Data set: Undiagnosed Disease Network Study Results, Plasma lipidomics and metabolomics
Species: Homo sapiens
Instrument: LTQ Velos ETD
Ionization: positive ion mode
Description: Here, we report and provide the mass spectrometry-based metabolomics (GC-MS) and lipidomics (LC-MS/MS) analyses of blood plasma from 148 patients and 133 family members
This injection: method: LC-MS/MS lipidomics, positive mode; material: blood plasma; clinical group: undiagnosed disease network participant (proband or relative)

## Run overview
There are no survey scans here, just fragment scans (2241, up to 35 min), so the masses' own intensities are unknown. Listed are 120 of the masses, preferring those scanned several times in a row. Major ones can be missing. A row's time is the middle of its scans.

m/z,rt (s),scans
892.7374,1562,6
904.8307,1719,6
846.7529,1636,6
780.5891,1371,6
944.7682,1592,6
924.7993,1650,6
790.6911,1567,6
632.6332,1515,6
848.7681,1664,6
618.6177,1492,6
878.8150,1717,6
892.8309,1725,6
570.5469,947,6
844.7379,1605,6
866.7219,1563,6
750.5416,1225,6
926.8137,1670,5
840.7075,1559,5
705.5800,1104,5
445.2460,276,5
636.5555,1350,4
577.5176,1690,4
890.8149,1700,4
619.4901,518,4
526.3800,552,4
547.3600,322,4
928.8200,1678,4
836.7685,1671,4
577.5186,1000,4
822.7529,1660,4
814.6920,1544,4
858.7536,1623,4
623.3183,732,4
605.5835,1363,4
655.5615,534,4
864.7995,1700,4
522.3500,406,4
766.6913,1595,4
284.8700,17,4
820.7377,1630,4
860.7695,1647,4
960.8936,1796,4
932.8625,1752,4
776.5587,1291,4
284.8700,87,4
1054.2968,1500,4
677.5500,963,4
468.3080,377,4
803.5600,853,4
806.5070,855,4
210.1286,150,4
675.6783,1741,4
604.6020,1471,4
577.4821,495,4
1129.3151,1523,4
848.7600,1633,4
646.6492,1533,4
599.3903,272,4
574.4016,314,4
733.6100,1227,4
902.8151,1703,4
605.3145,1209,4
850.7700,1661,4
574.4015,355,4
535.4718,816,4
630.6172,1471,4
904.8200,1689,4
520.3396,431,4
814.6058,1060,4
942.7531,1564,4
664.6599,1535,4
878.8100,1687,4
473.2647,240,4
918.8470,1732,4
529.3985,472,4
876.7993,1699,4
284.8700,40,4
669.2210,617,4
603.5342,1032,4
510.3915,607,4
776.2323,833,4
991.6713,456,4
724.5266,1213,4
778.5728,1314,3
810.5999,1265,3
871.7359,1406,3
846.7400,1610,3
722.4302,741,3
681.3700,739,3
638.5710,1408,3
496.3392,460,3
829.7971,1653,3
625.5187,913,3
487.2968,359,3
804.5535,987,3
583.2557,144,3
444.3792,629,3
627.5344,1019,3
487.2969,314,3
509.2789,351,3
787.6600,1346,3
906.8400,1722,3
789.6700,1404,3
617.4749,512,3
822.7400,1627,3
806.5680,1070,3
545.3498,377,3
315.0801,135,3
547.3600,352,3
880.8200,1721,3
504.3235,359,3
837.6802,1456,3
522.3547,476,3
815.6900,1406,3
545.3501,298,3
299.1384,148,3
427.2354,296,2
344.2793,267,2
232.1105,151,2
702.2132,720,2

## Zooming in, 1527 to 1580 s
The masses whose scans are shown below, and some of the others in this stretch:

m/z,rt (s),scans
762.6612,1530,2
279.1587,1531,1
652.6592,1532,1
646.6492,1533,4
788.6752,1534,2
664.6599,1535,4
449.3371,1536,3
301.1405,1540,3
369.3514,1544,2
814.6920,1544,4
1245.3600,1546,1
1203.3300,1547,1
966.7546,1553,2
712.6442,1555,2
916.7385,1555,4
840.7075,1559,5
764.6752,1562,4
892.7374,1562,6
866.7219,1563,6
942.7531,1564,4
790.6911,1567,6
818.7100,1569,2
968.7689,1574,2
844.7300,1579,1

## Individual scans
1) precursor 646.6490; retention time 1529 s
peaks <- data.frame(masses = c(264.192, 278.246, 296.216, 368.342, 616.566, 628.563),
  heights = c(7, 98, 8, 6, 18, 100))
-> Reads as inorganic or metal-containing ion.

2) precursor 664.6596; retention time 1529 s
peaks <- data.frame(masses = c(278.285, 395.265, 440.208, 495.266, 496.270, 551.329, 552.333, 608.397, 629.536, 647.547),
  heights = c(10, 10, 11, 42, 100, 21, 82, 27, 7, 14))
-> Tentative composition C43H86NO3+. Much of the strong signal is not assigned to this ion.

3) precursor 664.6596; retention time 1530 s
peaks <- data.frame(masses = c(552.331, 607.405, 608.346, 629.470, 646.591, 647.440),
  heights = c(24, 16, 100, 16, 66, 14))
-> Tentative composition C43H86NO3+. A better scan would help confirm this. Much of the strong signal is not assigned to this ion.

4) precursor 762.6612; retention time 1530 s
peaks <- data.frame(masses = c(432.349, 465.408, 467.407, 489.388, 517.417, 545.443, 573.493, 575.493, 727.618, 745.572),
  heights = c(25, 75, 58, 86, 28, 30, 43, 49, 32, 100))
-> The ion is C47H88NO6+. A better scan would help confirm this.

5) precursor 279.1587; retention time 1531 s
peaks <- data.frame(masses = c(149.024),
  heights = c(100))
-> Ion C16H23O4+, likely [M+H]+ of C16H22O4; structure open. Likely class: Benzene and substituted derivatives.
Possible structures for C16H22O4 [M+H]+ (probability):
Diisobutyl phthalate, CC(C)COC(=O)c1ccccc1C(=O)OCC(C)C: 29%
Dibutyl phthalate, CCCCOC(=O)c1ccccc1C(=O)OCCCC: 7%
Octyl hydrogen phthalate, CCCCCCCCOC(=O)c1ccccc1C(=O)O: 5%
something else: 59%

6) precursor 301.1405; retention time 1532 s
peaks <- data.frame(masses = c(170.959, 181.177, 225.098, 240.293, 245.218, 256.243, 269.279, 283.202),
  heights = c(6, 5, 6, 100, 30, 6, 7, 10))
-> Tentative composition C16H22NaO4+. A better scan would help confirm this. Much of the strong signal is not assigned to this ion.

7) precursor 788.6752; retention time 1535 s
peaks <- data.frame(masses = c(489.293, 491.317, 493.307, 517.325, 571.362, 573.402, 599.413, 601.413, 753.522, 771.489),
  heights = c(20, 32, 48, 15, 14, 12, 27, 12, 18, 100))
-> The ion is C49H90NO6+. A better scan would help confirm this. Much of the strong signal is not assigned to this ion.

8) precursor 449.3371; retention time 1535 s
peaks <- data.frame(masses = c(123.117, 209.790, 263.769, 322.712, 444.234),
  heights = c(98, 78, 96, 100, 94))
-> Tentative composition C26H45N2O4+. A better scan would help confirm this.

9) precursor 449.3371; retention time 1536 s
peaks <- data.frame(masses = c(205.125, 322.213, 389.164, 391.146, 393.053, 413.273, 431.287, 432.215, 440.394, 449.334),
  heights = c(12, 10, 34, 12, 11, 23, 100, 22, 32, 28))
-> Tentative composition C26H45N2O4+. A better scan would help confirm this. Much of the strong signal is not assigned to this ion.

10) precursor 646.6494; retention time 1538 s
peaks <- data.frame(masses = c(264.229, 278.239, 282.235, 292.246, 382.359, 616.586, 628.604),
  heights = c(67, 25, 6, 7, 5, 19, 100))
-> Tentative composition C43H84NO2+. A better scan would help confirm this. Much of the strong signal is not assigned to this ion.

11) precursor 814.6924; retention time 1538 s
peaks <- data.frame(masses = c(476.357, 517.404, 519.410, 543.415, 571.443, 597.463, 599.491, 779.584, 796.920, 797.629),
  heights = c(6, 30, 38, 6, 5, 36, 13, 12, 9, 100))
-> The ion is C51H92NO6+. A better scan would help confirm this. Much of the strong signal is not assigned to this ion.

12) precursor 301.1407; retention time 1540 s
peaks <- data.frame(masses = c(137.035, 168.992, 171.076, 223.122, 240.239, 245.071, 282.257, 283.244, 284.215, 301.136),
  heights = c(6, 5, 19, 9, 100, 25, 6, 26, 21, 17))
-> Tentative composition C16H22NaO4+. A better scan would help confirm this. Much of the strong signal is not assigned to this ion.

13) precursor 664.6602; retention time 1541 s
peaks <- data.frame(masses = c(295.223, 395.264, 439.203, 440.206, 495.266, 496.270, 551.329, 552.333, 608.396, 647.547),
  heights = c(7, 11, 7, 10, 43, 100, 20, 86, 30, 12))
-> Tentative composition C43H86NO3+. Much of the strong signal is not assigned to this ion.

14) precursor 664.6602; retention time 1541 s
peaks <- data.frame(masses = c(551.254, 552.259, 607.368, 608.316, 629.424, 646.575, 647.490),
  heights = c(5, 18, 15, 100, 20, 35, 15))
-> Tentative composition C43H86NO3+. A better scan would help confirm this. Much of the strong signal is not assigned to this ion.

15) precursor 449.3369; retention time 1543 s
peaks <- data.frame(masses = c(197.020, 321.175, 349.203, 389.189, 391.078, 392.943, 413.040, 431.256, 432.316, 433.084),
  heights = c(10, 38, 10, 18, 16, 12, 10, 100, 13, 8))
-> Tentative composition C26H45N2O4+. Much of the strong signal is not assigned to this ion.

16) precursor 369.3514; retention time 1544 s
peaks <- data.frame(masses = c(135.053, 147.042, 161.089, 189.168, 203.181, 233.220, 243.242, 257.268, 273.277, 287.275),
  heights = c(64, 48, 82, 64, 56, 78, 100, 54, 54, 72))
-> The ion is C27H45+. A better scan would help confirm this. Much of the strong signal is not assigned to this ion.

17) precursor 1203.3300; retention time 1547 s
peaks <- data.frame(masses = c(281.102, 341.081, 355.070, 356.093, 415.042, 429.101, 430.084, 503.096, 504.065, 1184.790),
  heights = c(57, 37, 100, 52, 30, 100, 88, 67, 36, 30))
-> Reads as siloxane background ion. A better scan would help confirm this.

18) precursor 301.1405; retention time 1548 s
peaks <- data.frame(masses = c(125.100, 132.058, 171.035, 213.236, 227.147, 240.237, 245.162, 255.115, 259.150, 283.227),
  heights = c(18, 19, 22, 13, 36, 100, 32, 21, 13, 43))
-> Tentative composition C16H22NaO4+. A better scan would help confirm this. Much of the strong signal is not assigned to this ion.

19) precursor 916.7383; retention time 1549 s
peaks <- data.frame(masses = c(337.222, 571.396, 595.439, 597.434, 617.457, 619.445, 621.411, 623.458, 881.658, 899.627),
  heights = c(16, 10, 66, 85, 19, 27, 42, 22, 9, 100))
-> Tentative composition C59H98NO6+.

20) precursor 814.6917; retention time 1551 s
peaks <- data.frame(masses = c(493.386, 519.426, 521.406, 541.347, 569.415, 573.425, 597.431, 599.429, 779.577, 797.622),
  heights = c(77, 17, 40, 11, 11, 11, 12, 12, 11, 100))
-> The ion is C51H92NO6+. A better scan would help confirm this. Much of the strong signal is not assigned to this ion.

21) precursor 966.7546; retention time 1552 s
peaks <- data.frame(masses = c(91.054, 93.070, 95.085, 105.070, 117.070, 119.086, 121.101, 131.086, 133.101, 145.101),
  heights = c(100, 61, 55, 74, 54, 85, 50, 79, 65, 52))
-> [M+NH4]+ of TG 60:13, C63H96O6 (rule-based lipid annotation).

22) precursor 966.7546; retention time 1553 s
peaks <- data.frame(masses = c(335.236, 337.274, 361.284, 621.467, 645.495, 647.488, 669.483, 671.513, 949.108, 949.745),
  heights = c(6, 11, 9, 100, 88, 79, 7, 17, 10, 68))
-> Tentative composition C63H100NO6+. Likely class: Glycerolipids.

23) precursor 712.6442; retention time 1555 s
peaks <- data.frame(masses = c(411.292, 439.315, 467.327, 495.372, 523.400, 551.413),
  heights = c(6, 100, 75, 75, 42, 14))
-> Tentative composition C43H86NO6+. Much of the strong signal is not assigned to this ion.

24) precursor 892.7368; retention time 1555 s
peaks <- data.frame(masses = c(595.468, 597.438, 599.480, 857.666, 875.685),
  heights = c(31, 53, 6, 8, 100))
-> The ion is C57H98NO6+. Much of the strong signal is not assigned to this ion.

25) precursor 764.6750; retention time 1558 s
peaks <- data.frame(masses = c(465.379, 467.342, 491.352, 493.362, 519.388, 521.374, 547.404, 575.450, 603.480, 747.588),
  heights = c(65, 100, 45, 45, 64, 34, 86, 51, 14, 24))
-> The ion is C47H90NO6+. A better scan would help confirm this. Much of the strong signal is not assigned to this ion.

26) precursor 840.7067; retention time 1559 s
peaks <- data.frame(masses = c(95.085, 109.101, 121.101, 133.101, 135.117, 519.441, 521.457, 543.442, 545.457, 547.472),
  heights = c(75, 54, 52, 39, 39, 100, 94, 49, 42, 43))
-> Assigned product ions: 521.457 C33H61O4+, 519.441 C33H59O4+. triacylglycerol; TG 50:6; C53H90O6; [M+NH4]+.

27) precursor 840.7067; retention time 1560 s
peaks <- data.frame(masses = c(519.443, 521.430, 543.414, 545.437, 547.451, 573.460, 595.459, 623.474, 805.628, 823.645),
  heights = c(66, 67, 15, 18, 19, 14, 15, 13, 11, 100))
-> Tentative composition C53H94NO6+. Much of the strong signal is not assigned to this ion.

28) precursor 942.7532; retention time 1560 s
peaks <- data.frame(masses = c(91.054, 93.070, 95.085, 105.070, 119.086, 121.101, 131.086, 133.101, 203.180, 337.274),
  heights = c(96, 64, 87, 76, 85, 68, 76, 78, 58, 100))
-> triacylglycerol; TG 58:11; C61H96O6; [M+NH4]+.

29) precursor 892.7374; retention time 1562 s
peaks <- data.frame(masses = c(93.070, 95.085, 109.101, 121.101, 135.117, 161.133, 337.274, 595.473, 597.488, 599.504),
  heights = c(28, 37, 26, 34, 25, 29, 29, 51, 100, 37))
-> Fragments: 597.488 C39H65O4+, 595.473 C39H63O4+. Level 3: TG 54:8 | C57H94O6 | [M+NH4]+. Sum composition; the individual chains are not resolved.

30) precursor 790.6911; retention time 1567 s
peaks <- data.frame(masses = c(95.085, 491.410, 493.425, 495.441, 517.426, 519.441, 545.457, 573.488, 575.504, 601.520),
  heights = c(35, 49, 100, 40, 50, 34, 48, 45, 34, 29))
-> Assigned product ions: 573.488 C37H65O4+, 545.457 C35H61O4+, 517.426 C33H57O4+, 495.441 C31H59O4+, 493.425 C31H57O4+, 491.410 C31H55O4+. Level 3: TG 46:3 | C49H88O6 | [M+NH4]+.

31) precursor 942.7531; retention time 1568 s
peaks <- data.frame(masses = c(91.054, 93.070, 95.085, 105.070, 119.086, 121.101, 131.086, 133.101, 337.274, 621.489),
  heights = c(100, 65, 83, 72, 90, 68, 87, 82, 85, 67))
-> Level 3: TG 58:11 | C61H96O6 | [M+NH4]+.

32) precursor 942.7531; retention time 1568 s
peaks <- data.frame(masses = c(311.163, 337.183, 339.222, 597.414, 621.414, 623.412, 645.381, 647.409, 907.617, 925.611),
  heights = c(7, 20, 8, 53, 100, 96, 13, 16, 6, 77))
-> Tentative composition C61H100NO6+.

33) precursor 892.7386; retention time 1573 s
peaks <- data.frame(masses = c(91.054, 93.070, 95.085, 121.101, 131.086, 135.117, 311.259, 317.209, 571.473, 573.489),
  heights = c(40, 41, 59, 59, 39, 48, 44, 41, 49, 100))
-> Fragments: 573.489 C37H65O4+, 571.473 C37H63O4+, 121.101 C9H13+, 95.085 C7H11+. Lipid: TG 54:8 (C57H94O6, [M+NH4]+). Sum composition; the individual chains are not resolved.

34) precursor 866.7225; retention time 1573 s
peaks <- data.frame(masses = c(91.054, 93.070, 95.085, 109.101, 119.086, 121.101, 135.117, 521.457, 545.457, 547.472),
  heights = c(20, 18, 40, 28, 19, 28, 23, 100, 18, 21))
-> Assigned ions: 521.457 C33H61O4+, 121.101 C9H13+, 109.101 C8H13+, 95.085 C7H11+. Tentative composition C55H96NO6+.

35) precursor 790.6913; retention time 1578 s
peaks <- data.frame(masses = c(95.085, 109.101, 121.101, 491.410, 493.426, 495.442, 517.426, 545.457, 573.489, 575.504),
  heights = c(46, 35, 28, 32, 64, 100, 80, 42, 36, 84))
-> Lipid: TG 46:3 (C49H88O6, [M+NH4]+).

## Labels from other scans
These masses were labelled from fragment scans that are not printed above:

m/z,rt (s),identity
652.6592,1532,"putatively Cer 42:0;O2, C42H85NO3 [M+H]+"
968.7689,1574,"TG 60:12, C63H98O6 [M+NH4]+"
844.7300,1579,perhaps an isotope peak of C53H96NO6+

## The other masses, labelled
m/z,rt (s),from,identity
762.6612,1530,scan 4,probably C47H88NO6+
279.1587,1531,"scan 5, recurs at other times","probably C16H22O4 [M+H]+ (perhaps background, or a peak's tail)"
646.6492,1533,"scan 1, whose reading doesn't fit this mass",unknown
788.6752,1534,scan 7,probably C49H90NO6+ (the spectrum may be mixed)
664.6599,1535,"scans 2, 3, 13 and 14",tentatively C43H86NO3+ (the spectrum may be mixed)
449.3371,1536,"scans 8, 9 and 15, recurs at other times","tentatively C26H45N2O4+ (perhaps background, or a peak's tail)"
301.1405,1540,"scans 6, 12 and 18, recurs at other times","tentatively C16H22NaO4+ (the spectrum may be mixed) (perhaps background, or a peak's tail)"
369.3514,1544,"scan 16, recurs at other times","probably C27H45+ (the spectrum may be mixed) (perhaps background, or a peak's tail)"
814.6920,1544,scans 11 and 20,probably C51H92NO6+ (the spectrum may be mixed)
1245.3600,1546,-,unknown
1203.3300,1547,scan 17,probably a siloxane background ion
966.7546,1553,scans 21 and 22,"TG 60:13, C63H96O6 [M+NH4]+"
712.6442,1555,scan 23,tentatively C43H86NO6+ (the spectrum may be mixed)
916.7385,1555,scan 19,tentatively C59H98NO6+
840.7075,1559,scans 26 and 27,"TG 50:6, C53H90O6 [M+NH4]+"
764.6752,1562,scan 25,probably C47H90NO6+ (the spectrum may be mixed)
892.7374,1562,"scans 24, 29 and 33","TG 54:8, C57H94O6 [M+NH4]+"
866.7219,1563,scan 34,tentatively C55H96NO6+
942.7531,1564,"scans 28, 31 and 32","TG 58:11, C61H96O6 [M+NH4]+"
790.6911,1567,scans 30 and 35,"TG 46:3, C49H88O6 [M+NH4]+"
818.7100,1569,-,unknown